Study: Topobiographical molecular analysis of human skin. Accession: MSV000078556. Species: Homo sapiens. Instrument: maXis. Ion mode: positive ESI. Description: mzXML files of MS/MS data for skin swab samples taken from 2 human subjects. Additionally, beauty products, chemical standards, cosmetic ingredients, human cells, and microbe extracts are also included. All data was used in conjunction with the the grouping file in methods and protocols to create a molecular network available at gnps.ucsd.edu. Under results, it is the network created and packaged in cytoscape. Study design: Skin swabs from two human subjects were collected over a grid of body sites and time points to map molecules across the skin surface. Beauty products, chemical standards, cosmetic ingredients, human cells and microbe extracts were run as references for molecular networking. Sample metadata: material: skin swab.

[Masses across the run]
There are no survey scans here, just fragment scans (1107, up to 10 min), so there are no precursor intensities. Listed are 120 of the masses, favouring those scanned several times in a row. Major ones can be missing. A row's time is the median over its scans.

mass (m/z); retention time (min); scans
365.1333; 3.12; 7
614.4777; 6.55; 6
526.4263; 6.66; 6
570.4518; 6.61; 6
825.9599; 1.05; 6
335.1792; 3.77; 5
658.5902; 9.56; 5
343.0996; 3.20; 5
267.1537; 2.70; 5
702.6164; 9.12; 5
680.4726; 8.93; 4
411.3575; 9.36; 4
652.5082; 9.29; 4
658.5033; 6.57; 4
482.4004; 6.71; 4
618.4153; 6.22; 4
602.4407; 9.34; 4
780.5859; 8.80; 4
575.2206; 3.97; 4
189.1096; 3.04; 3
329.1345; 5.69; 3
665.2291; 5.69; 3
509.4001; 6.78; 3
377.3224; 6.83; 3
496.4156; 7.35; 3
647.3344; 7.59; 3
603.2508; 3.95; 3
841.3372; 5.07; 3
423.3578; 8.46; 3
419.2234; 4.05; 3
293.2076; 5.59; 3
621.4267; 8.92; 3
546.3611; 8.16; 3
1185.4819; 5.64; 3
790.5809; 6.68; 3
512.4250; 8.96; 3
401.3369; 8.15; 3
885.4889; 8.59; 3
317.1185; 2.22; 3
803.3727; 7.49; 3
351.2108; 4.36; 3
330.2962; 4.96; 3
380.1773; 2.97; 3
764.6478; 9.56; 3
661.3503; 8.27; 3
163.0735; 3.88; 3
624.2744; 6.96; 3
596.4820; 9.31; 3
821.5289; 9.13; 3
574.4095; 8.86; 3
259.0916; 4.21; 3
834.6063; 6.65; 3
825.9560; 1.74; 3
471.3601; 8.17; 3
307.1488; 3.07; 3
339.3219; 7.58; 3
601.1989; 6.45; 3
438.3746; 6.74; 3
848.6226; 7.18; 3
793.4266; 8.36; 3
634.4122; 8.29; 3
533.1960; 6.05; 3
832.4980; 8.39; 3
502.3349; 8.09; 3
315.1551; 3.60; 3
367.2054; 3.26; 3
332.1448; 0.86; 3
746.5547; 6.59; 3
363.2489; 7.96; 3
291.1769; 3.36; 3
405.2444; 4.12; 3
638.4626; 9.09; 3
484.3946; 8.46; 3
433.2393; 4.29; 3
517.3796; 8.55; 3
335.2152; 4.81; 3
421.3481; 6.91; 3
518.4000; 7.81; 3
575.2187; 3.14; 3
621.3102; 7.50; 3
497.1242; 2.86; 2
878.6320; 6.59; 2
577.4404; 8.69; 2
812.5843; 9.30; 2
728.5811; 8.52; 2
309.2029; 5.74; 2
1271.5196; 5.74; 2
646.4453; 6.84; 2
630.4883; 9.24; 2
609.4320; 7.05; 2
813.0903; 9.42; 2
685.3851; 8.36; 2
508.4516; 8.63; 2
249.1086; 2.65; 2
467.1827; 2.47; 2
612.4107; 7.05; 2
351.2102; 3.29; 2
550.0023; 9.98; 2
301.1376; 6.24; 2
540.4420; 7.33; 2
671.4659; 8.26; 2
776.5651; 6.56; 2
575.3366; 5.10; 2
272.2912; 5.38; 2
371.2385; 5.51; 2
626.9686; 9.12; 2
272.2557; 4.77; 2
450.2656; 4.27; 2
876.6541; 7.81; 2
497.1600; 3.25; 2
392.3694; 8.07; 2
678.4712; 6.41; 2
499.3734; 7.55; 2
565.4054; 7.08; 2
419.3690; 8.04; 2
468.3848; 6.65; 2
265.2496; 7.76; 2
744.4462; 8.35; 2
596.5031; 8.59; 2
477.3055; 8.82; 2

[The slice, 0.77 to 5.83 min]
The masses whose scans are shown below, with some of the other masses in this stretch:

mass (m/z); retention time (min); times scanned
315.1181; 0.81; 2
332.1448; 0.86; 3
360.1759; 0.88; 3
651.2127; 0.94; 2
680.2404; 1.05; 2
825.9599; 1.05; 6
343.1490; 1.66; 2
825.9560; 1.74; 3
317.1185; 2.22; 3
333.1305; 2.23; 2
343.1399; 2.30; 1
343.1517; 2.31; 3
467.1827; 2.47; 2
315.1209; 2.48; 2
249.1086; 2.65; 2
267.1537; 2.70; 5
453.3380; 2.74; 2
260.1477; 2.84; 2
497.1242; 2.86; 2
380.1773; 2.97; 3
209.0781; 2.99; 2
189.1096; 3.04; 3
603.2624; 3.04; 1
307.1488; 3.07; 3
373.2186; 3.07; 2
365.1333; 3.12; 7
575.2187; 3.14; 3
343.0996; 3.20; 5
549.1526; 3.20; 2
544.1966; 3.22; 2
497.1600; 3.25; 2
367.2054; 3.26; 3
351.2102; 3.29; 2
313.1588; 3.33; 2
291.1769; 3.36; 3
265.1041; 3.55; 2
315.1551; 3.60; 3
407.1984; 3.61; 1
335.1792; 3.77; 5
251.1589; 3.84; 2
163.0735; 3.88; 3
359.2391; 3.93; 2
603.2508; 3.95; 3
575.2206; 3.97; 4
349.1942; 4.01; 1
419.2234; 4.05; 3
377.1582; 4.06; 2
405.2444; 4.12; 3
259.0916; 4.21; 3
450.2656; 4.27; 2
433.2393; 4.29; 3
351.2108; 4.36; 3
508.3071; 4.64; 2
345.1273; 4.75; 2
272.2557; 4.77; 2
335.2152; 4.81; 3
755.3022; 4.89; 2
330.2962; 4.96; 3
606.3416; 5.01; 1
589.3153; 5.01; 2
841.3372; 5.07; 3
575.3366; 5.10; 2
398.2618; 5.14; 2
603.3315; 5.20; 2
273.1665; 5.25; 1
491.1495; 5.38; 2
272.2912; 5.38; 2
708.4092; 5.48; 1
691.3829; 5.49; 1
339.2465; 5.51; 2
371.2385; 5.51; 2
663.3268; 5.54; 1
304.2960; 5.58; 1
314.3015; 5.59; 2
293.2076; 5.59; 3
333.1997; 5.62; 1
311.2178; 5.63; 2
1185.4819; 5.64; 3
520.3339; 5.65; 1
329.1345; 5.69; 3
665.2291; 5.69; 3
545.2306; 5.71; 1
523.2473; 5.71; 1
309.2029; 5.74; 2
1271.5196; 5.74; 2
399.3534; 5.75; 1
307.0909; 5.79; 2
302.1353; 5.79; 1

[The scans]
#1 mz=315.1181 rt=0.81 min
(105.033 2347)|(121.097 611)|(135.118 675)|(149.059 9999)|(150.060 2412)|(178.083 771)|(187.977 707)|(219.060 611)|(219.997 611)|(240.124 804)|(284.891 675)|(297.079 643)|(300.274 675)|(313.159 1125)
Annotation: [M+H]+ of C18H18O5, probably Diethylene glycol dibenzoate, O=C(OCCOCCOC(=O)c1ccccc1)c1ccccc1.
Ranked candidates for C18H18O5 [M+H]+: Diethylene glycol dibenzoate, O=C(OCCOCCOC(=O)c1ccccc1)c1ccccc1: 84% | not listed: 16%
Annotated peaks: 149.059 C9H9O2+ | 135.118 C10H15+ | 105.033 C7H5O+ benzoyl

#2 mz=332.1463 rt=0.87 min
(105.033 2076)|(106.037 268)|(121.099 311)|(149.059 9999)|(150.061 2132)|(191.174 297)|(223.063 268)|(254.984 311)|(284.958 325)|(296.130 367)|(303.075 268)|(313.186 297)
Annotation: [M+NH4]+ of C18H18O5; best candidate, uncertain: Diethylene glycol dibenzoate, O=C(OCCOCCOC(=O)c1ccccc1)c1ccccc1.
Ranked candidates for C18H18O5 [M+NH4]+: Diethylene glycol dibenzoate, O=C(OCCOCCOC(=O)c1ccccc1)c1ccccc1: 52% | not listed: 48%
Annotated peaks: 149.059 C9H9O2+ | 105.033 C7H5O+

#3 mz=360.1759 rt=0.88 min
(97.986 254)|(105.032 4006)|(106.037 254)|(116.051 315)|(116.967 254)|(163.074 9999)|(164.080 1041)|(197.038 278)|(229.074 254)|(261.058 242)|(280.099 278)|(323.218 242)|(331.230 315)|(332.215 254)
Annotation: Likely Di(propylene glycol) dibenzoate, CC(COCC(C)OC(=O)c1ccccc1)OC(=O)c1ccccc1 or a close isomer (C20H22O5, [M+NH4]+). Likely class: Benzene and substituted derivatives.
Ranked candidates for C20H22O5 [M+NH4]+: Di(propylene glycol) dibenzoate, CC(COCC(C)OC(=O)c1ccccc1)OC(=O)c1ccccc1: 31% | 2-(2-benzoyloxypropoxy)propyl benzoate, CC(COC(=O)c1ccccc1)OCC(C)OC(=O)c1ccccc1: 14% | 2-(1-benzoyloxypropan-2-yloxy)propyl benzoate, CC(COC(=O)c1ccccc1)OC(C)COC(=O)c1ccccc1: 6% | 3-(3-benzoyloxypropoxy)propyl benzoate, O=C(OCCCOCCCOC(=O)c1ccccc1)c1ccccc1: 4% | not listed: 45%
Annotated peaks: 163.074 C10H11O2+ | 105.032 C7H5O+

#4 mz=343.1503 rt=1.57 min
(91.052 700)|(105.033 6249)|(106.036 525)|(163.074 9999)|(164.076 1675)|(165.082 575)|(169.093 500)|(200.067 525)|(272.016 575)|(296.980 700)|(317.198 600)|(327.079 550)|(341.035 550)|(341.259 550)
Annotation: [M+H]+ of C20H22O5; a weak lead is Di(propylene glycol) dibenzoate, CC(COCC(C)OC(=O)c1ccccc1)OC(=O)c1ccccc1 or something close to it. A better scan would help confirm this.
Ranked candidates for C20H22O5 [M+H]+: Di(propylene glycol) dibenzoate, CC(COCC(C)OC(=O)c1ccccc1)OC(=O)c1ccccc1: 47% | 2-(2-benzoyloxypropoxy)propyl benzoate, CC(COC(=O)c1ccccc1)OCC(C)OC(=O)c1ccccc1: 16% | 3-(3-benzoyloxypropoxy)propyl benzoate, O=C(OCCCOCCCOC(=O)c1ccccc1)c1ccccc1: 5% | 2-(1-benzoyloxypropan-2-yloxy)propyl benzoate, CC(COC(=O)c1ccccc1)OC(C)COC(=O)c1ccccc1: 5% | not listed: 27%
Annotated peaks: 163.074 C10H11O2+ | 105.033 C7H5O+ | 91.052 C7H7+

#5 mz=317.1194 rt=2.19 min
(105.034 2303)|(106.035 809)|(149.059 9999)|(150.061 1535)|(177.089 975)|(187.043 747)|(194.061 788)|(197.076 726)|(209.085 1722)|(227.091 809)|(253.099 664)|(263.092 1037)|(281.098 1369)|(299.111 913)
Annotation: Likely formula C14H20O8 ([M+H]+, ion C14H21O8+). A better scan would help confirm this.
Annotated peaks: 299.111 C14H19O7+ loss of H2O | 281.098 C14H17O6+ loss of 2 H2O | 263.092 C14H15O5+ loss of 3 H2O | 227.091 C11H15O5+ loss of C3H6O3 | 187.043 C4H11O8+ | 177.089 C11H13O2+ | 149.059 C9H9O2+ | 105.034 C7H5O+

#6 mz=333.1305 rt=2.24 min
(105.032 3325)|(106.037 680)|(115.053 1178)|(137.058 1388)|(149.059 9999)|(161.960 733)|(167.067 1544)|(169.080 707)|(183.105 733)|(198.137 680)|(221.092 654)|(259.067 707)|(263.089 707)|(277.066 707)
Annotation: Tentative composition C18H21O6+. A better scan would help confirm this.
Annotated peaks: 277.066 C14H13O6+ loss of C4H8 | 263.089 C14H15O5+ loss of C4H6O | 221.092 C16H13O+ | 149.059 C9H9O2+ | 137.058 C8H9O2+ | 115.053 C9H7+ | 105.032 C7H5O+

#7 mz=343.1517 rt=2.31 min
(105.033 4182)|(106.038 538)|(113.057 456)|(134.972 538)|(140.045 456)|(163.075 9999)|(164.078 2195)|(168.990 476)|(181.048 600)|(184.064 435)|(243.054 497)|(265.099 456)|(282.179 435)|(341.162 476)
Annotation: [M+H]+ of C20H22O5; a weak lead is Di(propylene glycol) dibenzoate, CC(COCC(C)OC(=O)c1ccccc1)OC(=O)c1ccccc1 or something close to it. A better scan would help confirm this.
Ranked candidates for C20H22O5 [M+H]+: Di(propylene glycol) dibenzoate, CC(COCC(C)OC(=O)c1ccccc1)OC(=O)c1ccccc1: 42% | 2-(2-benzoyloxypropoxy)propyl benzoate, CC(COC(=O)c1ccccc1)OCC(C)OC(=O)c1ccccc1: 7% | 3-(3-benzoyloxypropoxy)propyl benzoate, O=C(OCCCOCCCOC(=O)c1ccccc1)c1ccccc1: 6% | not listed: 45%
Annotated peaks: 181.048 C9H9O4+ | 163.075 C10H11O2+ | 105.033 C7H5O+

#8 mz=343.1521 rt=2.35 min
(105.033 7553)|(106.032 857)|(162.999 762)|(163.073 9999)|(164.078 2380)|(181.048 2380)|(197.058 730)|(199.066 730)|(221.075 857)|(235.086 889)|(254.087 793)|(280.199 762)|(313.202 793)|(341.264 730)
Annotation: [M+H]+ of C20H22O5; a weak lead is Di(propylene glycol) dibenzoate, CC(COCC(C)OC(=O)c1ccccc1)OC(=O)c1ccccc1 or something close to it.
Ranked candidates for C20H22O5 [M+H]+: Di(propylene glycol) dibenzoate, CC(COCC(C)OC(=O)c1ccccc1)OC(=O)c1ccccc1: 43% | 2-(2-benzoyloxypropoxy)propyl benzoate, CC(COC(=O)c1ccccc1)OCC(C)OC(=O)c1ccccc1: 12% | 3-(3-benzoyloxypropoxy)propyl benzoate, O=C(OCCCOCCCOC(=O)c1ccccc1)c1ccccc1: 8% | 3-(2-benzoyloxypropoxy)propyl benzoate, CC(COCCCOC(=O)c1ccccc1)OC(=O)c1ccccc1: 6% | not listed: 31%
Annotated peaks: 197.058 C13H9O2+ | 181.048 C9H9O4+ | 163.073 C10H11O2+ | 105.033 C7H5O+

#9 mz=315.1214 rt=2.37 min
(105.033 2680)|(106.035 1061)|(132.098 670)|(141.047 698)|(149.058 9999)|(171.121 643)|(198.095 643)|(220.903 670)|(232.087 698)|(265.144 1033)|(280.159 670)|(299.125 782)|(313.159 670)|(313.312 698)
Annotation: [M+H]+ of C18H18O5; best candidate, uncertain: Diethylene glycol dibenzoate, O=C(OCCOCCOC(=O)c1ccccc1)c1ccccc1.
Ranked candidates for C18H18O5 [M+H]+: Diethylene glycol dibenzoate, O=C(OCCOCCOC(=O)c1ccccc1)c1ccccc1: 60% | not listed: 40%
Annotated peaks: 149.058 C9H9O2+ | 105.033 C7H5O+

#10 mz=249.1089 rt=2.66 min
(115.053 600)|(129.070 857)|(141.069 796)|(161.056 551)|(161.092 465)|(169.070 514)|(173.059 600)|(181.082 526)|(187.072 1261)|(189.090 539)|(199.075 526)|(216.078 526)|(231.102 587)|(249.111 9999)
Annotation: Tentative composition C12H18NaO4+. This spectrum alone may not be enough to confirm it.
Annotated peaks: 189.090 C12H13O2+ | 181.082 C8H14NaO3+ loss of C4H4O | 161.092 C9H14NaO+ loss of C3H4O3 | 161.056 C8H10NaO2+ loss of C4H8O2 | 141.069 C11H9+ | 129.070 C10H9+

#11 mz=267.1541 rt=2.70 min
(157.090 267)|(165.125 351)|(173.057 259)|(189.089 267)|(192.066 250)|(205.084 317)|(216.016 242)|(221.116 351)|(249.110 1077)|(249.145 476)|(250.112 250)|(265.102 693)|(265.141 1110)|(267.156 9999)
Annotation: Tentative composition C13H24NaO4+. A better scan would help confirm this.

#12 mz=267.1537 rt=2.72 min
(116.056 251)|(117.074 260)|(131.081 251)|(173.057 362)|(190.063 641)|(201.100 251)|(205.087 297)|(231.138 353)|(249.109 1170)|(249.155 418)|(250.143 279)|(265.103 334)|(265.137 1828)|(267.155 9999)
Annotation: Tentative composition C13H24NaO4+. A better scan would help confirm this.

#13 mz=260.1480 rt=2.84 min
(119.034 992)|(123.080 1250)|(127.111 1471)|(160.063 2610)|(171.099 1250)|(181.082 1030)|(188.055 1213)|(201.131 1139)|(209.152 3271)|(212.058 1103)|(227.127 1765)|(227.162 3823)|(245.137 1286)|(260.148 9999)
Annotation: Tentative composition C13H18N5O+. A better scan would help confirm this.

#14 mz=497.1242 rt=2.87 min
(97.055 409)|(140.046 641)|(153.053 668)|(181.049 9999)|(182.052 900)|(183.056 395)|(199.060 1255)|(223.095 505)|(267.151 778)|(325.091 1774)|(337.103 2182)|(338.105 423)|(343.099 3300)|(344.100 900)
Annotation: [M+H]+ of C22H24O13; a weak lead is COc1cc(C(=O)OCC2OC(Oc3cc(C(=O)O)ccc3O)C(O)C(O)C2O)cc(OC)c1O or something close to it.
Annotated peaks: 343.099 C15H19O9+ | 337.103 C20H17O5+ | 325.091 C15H17O8+ | 223.095 C12H15O4+ | 199.060 C9H11O5+ | 181.049 C9H9O4+ | 153.053 C8H9O3+

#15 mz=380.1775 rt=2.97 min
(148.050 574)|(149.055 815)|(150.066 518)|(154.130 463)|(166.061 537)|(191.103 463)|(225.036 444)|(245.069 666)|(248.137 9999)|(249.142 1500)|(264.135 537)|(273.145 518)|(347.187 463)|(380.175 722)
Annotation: Likely formula C18H25N3O6 ([M+H]+, ion C18H26N3O6+). A better scan would help confirm this.
Ranked candidates for C18H25N3O6 [M+H]+: CCCCCC(=O)Cc1cnc2ccn(C3OC(CO)C(O)C3O)c(=O)n12: 33% | not listed: 67%
Annotated peaks: 380.175 precursor | 264.135 C13H18N3O3+ | 248.137 C13H18N3O2+ | 225.036 C10H9O6+ | 191.103 C7H15N2O4+ | 150.066 C7H8N3O+ | 149.055 C4H9N2O4+ | 148.050 C7H6N3O+

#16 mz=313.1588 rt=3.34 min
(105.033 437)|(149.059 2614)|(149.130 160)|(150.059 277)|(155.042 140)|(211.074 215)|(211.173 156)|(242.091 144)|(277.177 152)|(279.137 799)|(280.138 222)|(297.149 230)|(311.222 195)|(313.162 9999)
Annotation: Likely formula C14H26O6 ([M+Na]+, ion C14H26NaO6+). This ion alone may not settle the call.
Annotated peaks: 313.162 precursor | 149.059 C9H9O2+ | 105.033 C7H5O+

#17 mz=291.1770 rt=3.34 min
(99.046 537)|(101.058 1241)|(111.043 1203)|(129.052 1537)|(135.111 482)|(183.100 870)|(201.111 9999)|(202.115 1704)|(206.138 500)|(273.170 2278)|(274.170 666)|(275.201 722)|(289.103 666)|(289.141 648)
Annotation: Comes out with scan 16, and the two masses fit one molecule, C14H26O6, as [M+Na]+ there and [M+H]+ here. That would make the ion C14H27O6+.
Ranked candidates for C14H26O6 [M+H]+: bis(2-hydroxybutyl) hexanedioate, CCC(O)COC(=O)CCCCC(=O)OCC(O)CC: 8% | bis(3-hydroxybutyl) hexanedioate, CC(O)CCOC(=O)CCCCC(=O)OCCC(C)O: 7% | bis(3-hydroxy-2-methylpropyl) hexanedioate, CC(CO)COC(=O)CCCCC(=O)OCC(C)CO: 3% | not listed: 82%
Annotated peaks: 273.170 C14H25O5+ loss of H2O | 201.111 C10H17O4+ loss of C4H10O2 | 129.052 C6H9O3+ | 111.043 C6H7O2+ | 101.058 C5H9O2+

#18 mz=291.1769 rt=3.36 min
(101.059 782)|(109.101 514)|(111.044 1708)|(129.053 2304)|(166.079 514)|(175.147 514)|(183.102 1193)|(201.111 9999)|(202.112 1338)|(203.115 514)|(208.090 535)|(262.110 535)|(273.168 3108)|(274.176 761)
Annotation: Elutes with scan 16, and together they fit one molecule, C14H26O6, as [M+Na]+ there and [M+H]+ here. The ion is then C14H27O6+.
Ranked candidates for C14H26O6 [M+H]+: bis(2-hydroxybutyl) hexanedioate, CCC(O)COC(=O)CCCCC(=O)OCC(O)CC: 7% | bis(3-hydroxybutyl) hexanedioate, CC(O)CCOC(=O)CCCCC(=O)OCCC(C)O: 6% | not listed: 87%
Annotated peaks: 273.168 C14H25O5+ loss of H2O | 201.111 C10H17O4+ loss of C4H10O2 | 175.147 C13H19+ | 129.053 C6H9O3+ | 111.044 C6H7O2+ | 109.101 C8H13+ | 101.059 C5H9O2+

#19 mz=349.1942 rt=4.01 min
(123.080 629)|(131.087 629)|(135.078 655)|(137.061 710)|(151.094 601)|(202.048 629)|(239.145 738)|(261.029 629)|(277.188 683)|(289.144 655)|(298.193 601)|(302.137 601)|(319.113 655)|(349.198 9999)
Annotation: Tentative composition C18H30NaO5+. This ion alone may not settle the call.

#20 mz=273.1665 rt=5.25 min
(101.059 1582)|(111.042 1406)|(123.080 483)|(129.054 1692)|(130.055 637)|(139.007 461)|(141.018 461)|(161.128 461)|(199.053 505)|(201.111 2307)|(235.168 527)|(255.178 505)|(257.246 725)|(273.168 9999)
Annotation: Tentative composition C14H25O5+. A better scan would help confirm this.
Annotated peaks: 273.168 precursor | 201.111 C10H17O4+ loss of C4H8O | 141.018 C6H5O4+ | 129.054 C6H9O3+ | 123.080 C8H11O+ | 111.042 C6H7O2+ | 101.059 C5H9O2+

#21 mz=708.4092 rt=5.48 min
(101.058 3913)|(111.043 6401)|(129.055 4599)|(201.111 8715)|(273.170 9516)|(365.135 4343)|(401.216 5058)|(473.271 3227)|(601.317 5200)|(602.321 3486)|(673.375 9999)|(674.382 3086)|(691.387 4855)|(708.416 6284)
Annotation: Likely formula C34H58O14 ([M+NH4]+, ion C34H62NO14+).
Annotated peaks: 708.416 precursor | 691.387 C34H59O14+ loss of NH3 | 673.375 C34H57O13+ loss of H2O + NH3 | 473.271 C24H41O9+ | 401.216 C20H33O8+ | 273.170 C14H25O5+ | 201.111 C10H17O4+ | 129.055 C6H9O3+ | 111.043 C6H7O2+ | 101.058 C5H9O2+

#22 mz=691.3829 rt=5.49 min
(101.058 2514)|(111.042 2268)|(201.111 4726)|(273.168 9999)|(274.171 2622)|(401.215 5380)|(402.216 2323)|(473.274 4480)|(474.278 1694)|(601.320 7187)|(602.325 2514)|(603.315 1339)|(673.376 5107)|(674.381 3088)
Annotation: Comes out with scan 21, and together they fit one molecule, C34H58O14, as [M+NH4]+ there and [M+H]+ here. That would make the ion C34H59O14+.
Annotated peaks: 673.376 C34H57O13+ loss of H2O | 603.315 C33H47O10+ | 601.320 C30H49O12+ loss of C4H10O2 | 473.274 C24H41O9+ | 401.215 C20H33O8+ | 273.168 C14H25O5+ | 201.111 C10H17O4+ | 111.042 C6H7O2+ | 101.058 C5H9O2+

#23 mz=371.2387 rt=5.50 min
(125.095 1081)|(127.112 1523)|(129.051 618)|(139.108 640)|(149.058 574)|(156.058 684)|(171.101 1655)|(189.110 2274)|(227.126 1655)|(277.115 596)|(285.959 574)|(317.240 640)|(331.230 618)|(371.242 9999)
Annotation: Tentative composition C20H35O6+. A better scan would help confirm this.

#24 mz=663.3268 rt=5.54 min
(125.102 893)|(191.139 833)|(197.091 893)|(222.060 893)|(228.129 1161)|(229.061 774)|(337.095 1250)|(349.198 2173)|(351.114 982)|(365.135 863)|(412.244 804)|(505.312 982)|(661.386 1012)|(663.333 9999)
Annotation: Tentative composition C33H52NaO12+. This ion alone may not settle the call.
Annotated peaks: 663.333 precursor | 197.091 C12H14NaO+ | 191.139 C11H20NaO+

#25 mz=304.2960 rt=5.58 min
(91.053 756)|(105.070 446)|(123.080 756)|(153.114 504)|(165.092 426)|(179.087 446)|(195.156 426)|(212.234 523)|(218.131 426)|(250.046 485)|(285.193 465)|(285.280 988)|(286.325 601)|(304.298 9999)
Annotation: Tentative composition C21H38N+. A better scan would help confirm this.

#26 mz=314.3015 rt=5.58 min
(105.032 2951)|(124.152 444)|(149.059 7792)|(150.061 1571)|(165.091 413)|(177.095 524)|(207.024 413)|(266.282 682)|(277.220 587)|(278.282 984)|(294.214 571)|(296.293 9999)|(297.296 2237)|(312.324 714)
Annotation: Likely formula C19H39NO2 ([M+H]+, ion C19H40NO2+).

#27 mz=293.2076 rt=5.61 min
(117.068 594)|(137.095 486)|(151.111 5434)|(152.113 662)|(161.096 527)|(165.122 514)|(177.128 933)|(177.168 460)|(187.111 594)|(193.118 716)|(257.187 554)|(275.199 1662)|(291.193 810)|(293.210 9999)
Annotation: Tentative composition C18H29O3+. A better scan would help confirm this.
Annotated peaks: 293.210 precursor | 275.199 C18H27O2+ loss of H2O | 257.187 C18H25O+ loss of 2 H2O | 177.128 C12H17O+ | 161.096 C11H13O+ | 151.111 C10H15O+ | 137.095 C9H13O+ | 117.068 C9H9+

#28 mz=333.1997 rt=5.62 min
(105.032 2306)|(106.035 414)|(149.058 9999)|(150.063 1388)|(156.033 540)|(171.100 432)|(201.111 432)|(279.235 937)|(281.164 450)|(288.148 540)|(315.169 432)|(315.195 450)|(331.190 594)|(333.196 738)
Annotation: Tentative composition C18H30NaO4+. This ion alone may not settle the call.
Annotated peaks: 315.195 C18H28NaO3+ loss of H2O | 201.111 C10H17O4+

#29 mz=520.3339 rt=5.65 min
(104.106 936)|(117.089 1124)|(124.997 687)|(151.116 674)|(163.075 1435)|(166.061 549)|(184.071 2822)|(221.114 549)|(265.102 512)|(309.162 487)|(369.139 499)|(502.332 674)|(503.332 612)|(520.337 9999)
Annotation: Tentatively the lipid LPC 18:2 (C26H50NO7P, [M+H]+). A better scan would help confirm this.
Annotated peaks: 520.337 precursor | 502.332 C26H49NO6P+ loss of H2O | 221.114 C13H17O3+ | 184.071 C5H15NO4P+ | 166.061 C5H13NO3P+ | 163.075 C10H11O2+ | 117.089 C6H13O2+ | 104.106 C5H14NO+

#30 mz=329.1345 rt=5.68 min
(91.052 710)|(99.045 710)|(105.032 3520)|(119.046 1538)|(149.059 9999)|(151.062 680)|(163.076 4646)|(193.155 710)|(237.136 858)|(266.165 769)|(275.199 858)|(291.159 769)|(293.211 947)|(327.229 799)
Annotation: Tentative composition C19H21O5+. A better scan would help confirm this.
Annotated peaks: 163.076 C10H11O2+ | 149.059 C9H9O2+ | 105.032 C7H5O+

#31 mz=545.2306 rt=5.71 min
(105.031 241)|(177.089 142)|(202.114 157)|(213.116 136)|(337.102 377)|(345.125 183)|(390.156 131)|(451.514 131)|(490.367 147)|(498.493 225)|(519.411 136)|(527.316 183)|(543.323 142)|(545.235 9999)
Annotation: Composition C27H38NaO10+; not identified further. This ion alone may not settle the call.

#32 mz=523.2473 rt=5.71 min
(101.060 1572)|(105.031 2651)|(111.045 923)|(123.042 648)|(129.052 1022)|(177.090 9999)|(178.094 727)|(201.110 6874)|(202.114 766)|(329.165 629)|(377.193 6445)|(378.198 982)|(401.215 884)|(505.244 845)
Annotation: Tentative composition C27H39O10+.
Annotated peaks: 505.244 C27H37O9+ loss of H2O | 401.215 C20H33O8+ | 377.193 C21H29O6+ | 201.110 C10H17O4+ | 177.090 C11H13O2+ | 129.052 C6H9O3+ | 123.042 C7H7O2+ | 111.045 C6H7O2+ | 105.031 C7H5O+ | 101.060 C5H9O2+

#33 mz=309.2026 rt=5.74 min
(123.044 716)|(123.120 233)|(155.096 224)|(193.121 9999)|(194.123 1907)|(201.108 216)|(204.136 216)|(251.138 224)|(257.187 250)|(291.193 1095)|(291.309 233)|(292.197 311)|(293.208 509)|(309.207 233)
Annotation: Tentatively the lipid FA 18:4;O2 (C18H28O4, [M+H]+). A better scan would help confirm this.
Annotated peaks: 309.207 precursor | 291.193 C18H27O3+ loss of H2O | 193.121 C12H17O2+ | 123.044 C7H7O2+

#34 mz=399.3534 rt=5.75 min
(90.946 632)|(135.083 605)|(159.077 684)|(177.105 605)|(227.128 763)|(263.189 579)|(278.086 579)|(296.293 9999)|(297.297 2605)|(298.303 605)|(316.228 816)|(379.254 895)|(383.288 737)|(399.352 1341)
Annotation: Likely pendecamaine, CCCCCCCCCCCCCCCC(=O)NCCC[N+](C)(C)CC(=O)[O-] or a close isomer (C23H46N2O3, [M+H]+). A better scan would help confirm this.
Annotated peaks: 399.352 precursor | 296.293 C19H38NO+ | 159.077 C6H11N2O3+

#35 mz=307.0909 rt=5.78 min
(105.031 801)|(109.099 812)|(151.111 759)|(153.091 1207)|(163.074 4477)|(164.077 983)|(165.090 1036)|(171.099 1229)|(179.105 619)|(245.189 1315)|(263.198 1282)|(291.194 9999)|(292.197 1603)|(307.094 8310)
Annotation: Tentative composition C17H16NaO4+. Some main peaks are unassigned, so the spectrum may be mixed.

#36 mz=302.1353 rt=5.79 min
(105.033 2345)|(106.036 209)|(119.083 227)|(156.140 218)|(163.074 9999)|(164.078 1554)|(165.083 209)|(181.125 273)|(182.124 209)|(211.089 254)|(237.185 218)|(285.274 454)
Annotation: [M+NH4]+ of C17H16O4, probably CC(COC(=O)c1ccccc1)OC(=O)c1ccccc1.
Ranked candidates for C17H16O4 [M+NH4]+: CC(COC(=O)c1ccccc1)OC(=O)c1ccccc1: 80% | not listed: 20%
Annotated peaks: 163.074 C10H11O2+ | 105.033 C7H5O+ benzoyl

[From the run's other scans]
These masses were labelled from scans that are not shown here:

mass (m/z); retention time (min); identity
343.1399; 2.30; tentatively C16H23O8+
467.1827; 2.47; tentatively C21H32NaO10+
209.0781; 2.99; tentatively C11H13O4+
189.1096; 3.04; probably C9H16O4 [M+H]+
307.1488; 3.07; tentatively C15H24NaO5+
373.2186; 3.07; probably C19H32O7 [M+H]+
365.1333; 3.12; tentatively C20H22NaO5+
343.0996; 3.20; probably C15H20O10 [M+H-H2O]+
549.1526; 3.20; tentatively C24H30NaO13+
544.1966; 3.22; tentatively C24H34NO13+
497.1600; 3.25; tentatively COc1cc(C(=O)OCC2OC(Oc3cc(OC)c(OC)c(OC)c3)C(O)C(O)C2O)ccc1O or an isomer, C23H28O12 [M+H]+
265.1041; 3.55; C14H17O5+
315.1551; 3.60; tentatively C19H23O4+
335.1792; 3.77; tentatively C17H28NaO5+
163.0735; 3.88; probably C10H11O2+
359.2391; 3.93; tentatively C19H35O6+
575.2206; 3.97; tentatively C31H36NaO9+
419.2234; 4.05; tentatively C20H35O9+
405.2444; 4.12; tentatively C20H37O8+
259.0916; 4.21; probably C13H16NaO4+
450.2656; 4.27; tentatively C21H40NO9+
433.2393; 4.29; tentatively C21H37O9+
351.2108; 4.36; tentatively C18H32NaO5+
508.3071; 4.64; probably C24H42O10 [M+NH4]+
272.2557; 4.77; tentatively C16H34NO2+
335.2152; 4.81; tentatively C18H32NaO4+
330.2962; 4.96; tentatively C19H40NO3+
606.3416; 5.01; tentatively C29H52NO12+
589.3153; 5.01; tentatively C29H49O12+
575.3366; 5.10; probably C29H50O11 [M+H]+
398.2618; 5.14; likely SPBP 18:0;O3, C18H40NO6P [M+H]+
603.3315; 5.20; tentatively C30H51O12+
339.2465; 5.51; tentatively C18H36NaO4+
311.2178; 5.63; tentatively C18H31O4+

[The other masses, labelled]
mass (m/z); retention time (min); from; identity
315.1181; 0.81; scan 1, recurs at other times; likely Diethylene glycol dibenzoate, C18H18O5 [M+H]+, usually a lab contaminant (perhaps background, or a peak's tail)
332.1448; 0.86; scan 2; tentatively Diethylene glycol dibenzoate, C18H18O5 [M+NH4]+, usually a lab contaminant
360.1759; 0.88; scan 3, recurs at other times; likely Di(propylene glycol) dibenzoate or an isomer, C20H22O5 [M+NH4]+, usually a lab contaminant (perhaps background, or a peak's tail)
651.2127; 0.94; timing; probably [2M+Na]+ of the molecule that gives 332.1448 (tentatively Diethylene glycol dibenzoate), usually a lab contaminant
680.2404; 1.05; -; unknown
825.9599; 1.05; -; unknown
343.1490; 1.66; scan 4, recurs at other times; tentatively Di(propylene glycol) dibenzoate or an isomer, C20H22O5 [M+H]+, usually a lab contaminant (perhaps background, or a peak's tail)
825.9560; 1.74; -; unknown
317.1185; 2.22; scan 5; probably C14H20O8 [M+H]+
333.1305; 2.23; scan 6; tentatively C18H21O6+
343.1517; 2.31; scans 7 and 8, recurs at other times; tentatively Di(propylene glycol) dibenzoate or an isomer, C20H22O5 [M+H]+, usually a lab contaminant (perhaps background, or a peak's tail)
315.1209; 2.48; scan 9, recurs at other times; tentatively Diethylene glycol dibenzoate, C18H18O5 [M+H]+, usually a lab contaminant (perhaps background, or a peak's tail)
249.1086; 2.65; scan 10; tentatively C12H18NaO4+
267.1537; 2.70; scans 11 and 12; tentatively C13H24NaO4+
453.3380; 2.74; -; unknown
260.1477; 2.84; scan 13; tentatively C13H18N5O+
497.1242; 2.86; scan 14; tentatively COc1cc(C(=O)OCC2OC(Oc3cc(C(=O)O)ccc3O)C(O)C(O)C2O)cc(OC)c1O or an isomer, C22H24O13 [M+H]+
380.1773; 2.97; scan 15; probably C18H25N3O6 [M+H]+
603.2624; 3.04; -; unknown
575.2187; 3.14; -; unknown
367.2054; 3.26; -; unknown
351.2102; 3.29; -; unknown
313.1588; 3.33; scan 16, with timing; probably [M+Na]+ of the molecule that gives 291.1769 (C14H26O6)
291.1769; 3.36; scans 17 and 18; probably C14H26O6 [M+H]+
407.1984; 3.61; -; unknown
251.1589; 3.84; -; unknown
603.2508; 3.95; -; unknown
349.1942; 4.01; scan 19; tentatively C18H30NaO5+
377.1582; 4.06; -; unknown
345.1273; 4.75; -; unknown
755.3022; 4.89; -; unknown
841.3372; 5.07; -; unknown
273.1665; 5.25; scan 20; tentatively C14H25O5+
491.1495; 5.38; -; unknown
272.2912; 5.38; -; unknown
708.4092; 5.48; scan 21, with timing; probably [M+NH4]+ of the molecule that gives 691.3829 (C34H58O14)
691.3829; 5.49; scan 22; probably C34H58O14 [M+H]+
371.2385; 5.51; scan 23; tentatively C20H35O6+
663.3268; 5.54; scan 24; tentatively C33H52NaO12+
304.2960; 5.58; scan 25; tentatively C21H38N+
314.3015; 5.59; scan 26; probably C19H39NO2 [M+H]+
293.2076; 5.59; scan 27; tentatively C18H29O3+
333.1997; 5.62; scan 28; tentatively C18H30NaO4+
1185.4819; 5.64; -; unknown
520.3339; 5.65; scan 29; tentatively LPC 18:2, C26H50NO7P [M+H]+
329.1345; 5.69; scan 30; tentatively C19H21O5+
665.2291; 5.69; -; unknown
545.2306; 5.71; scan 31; probably C27H38NaO10+
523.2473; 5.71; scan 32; tentatively C27H39O10+
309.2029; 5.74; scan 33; tentatively FA 18:4;O2, C18H28O4 [M+H]+
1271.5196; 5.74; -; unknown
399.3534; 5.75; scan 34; likely pendecamaine or an isomer, C23H46N2O3 [M+H]+, usually a lab contaminant
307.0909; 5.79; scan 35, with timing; probably [M+Na]+ of the molecule that gives 302.1353 (likely CC(COC(=O)c1ccccc1)OC(=O)c1ccccc1), usually a lab contaminant
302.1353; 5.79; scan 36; likely CC(COC(=O)c1ccccc1)OC(=O)c1ccccc1, C17H16O4 [M+NH4]+, usually a lab contaminant

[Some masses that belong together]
- At 0.86 min, 2 masses probably come from one molecule, tentatively Diethylene glycol dibenzoate (C18H18O5), usually a lab contaminant: 332.1448 [M+NH4]+ and 651.2127 [2M+Na]+.
- At 3.36 min, 2 masses probably come from one molecule, C14H26O6: 291.1769 [M+H]+ and 313.1588 [M+Na]+.
- At 5.49 min, 2 masses probably come from one molecule, C34H58O14: 691.3829 [M+H]+ and 708.4092 [M+NH4]+.
- At 5.79 min, 2 masses probably come from one molecule, likely CC(COC(=O)c1ccccc1)OC(=O)c1ccccc1 (C17H16O4), usually a lab contaminant: 302.1353 [M+NH4]+ and 307.0909 [M+Na]+.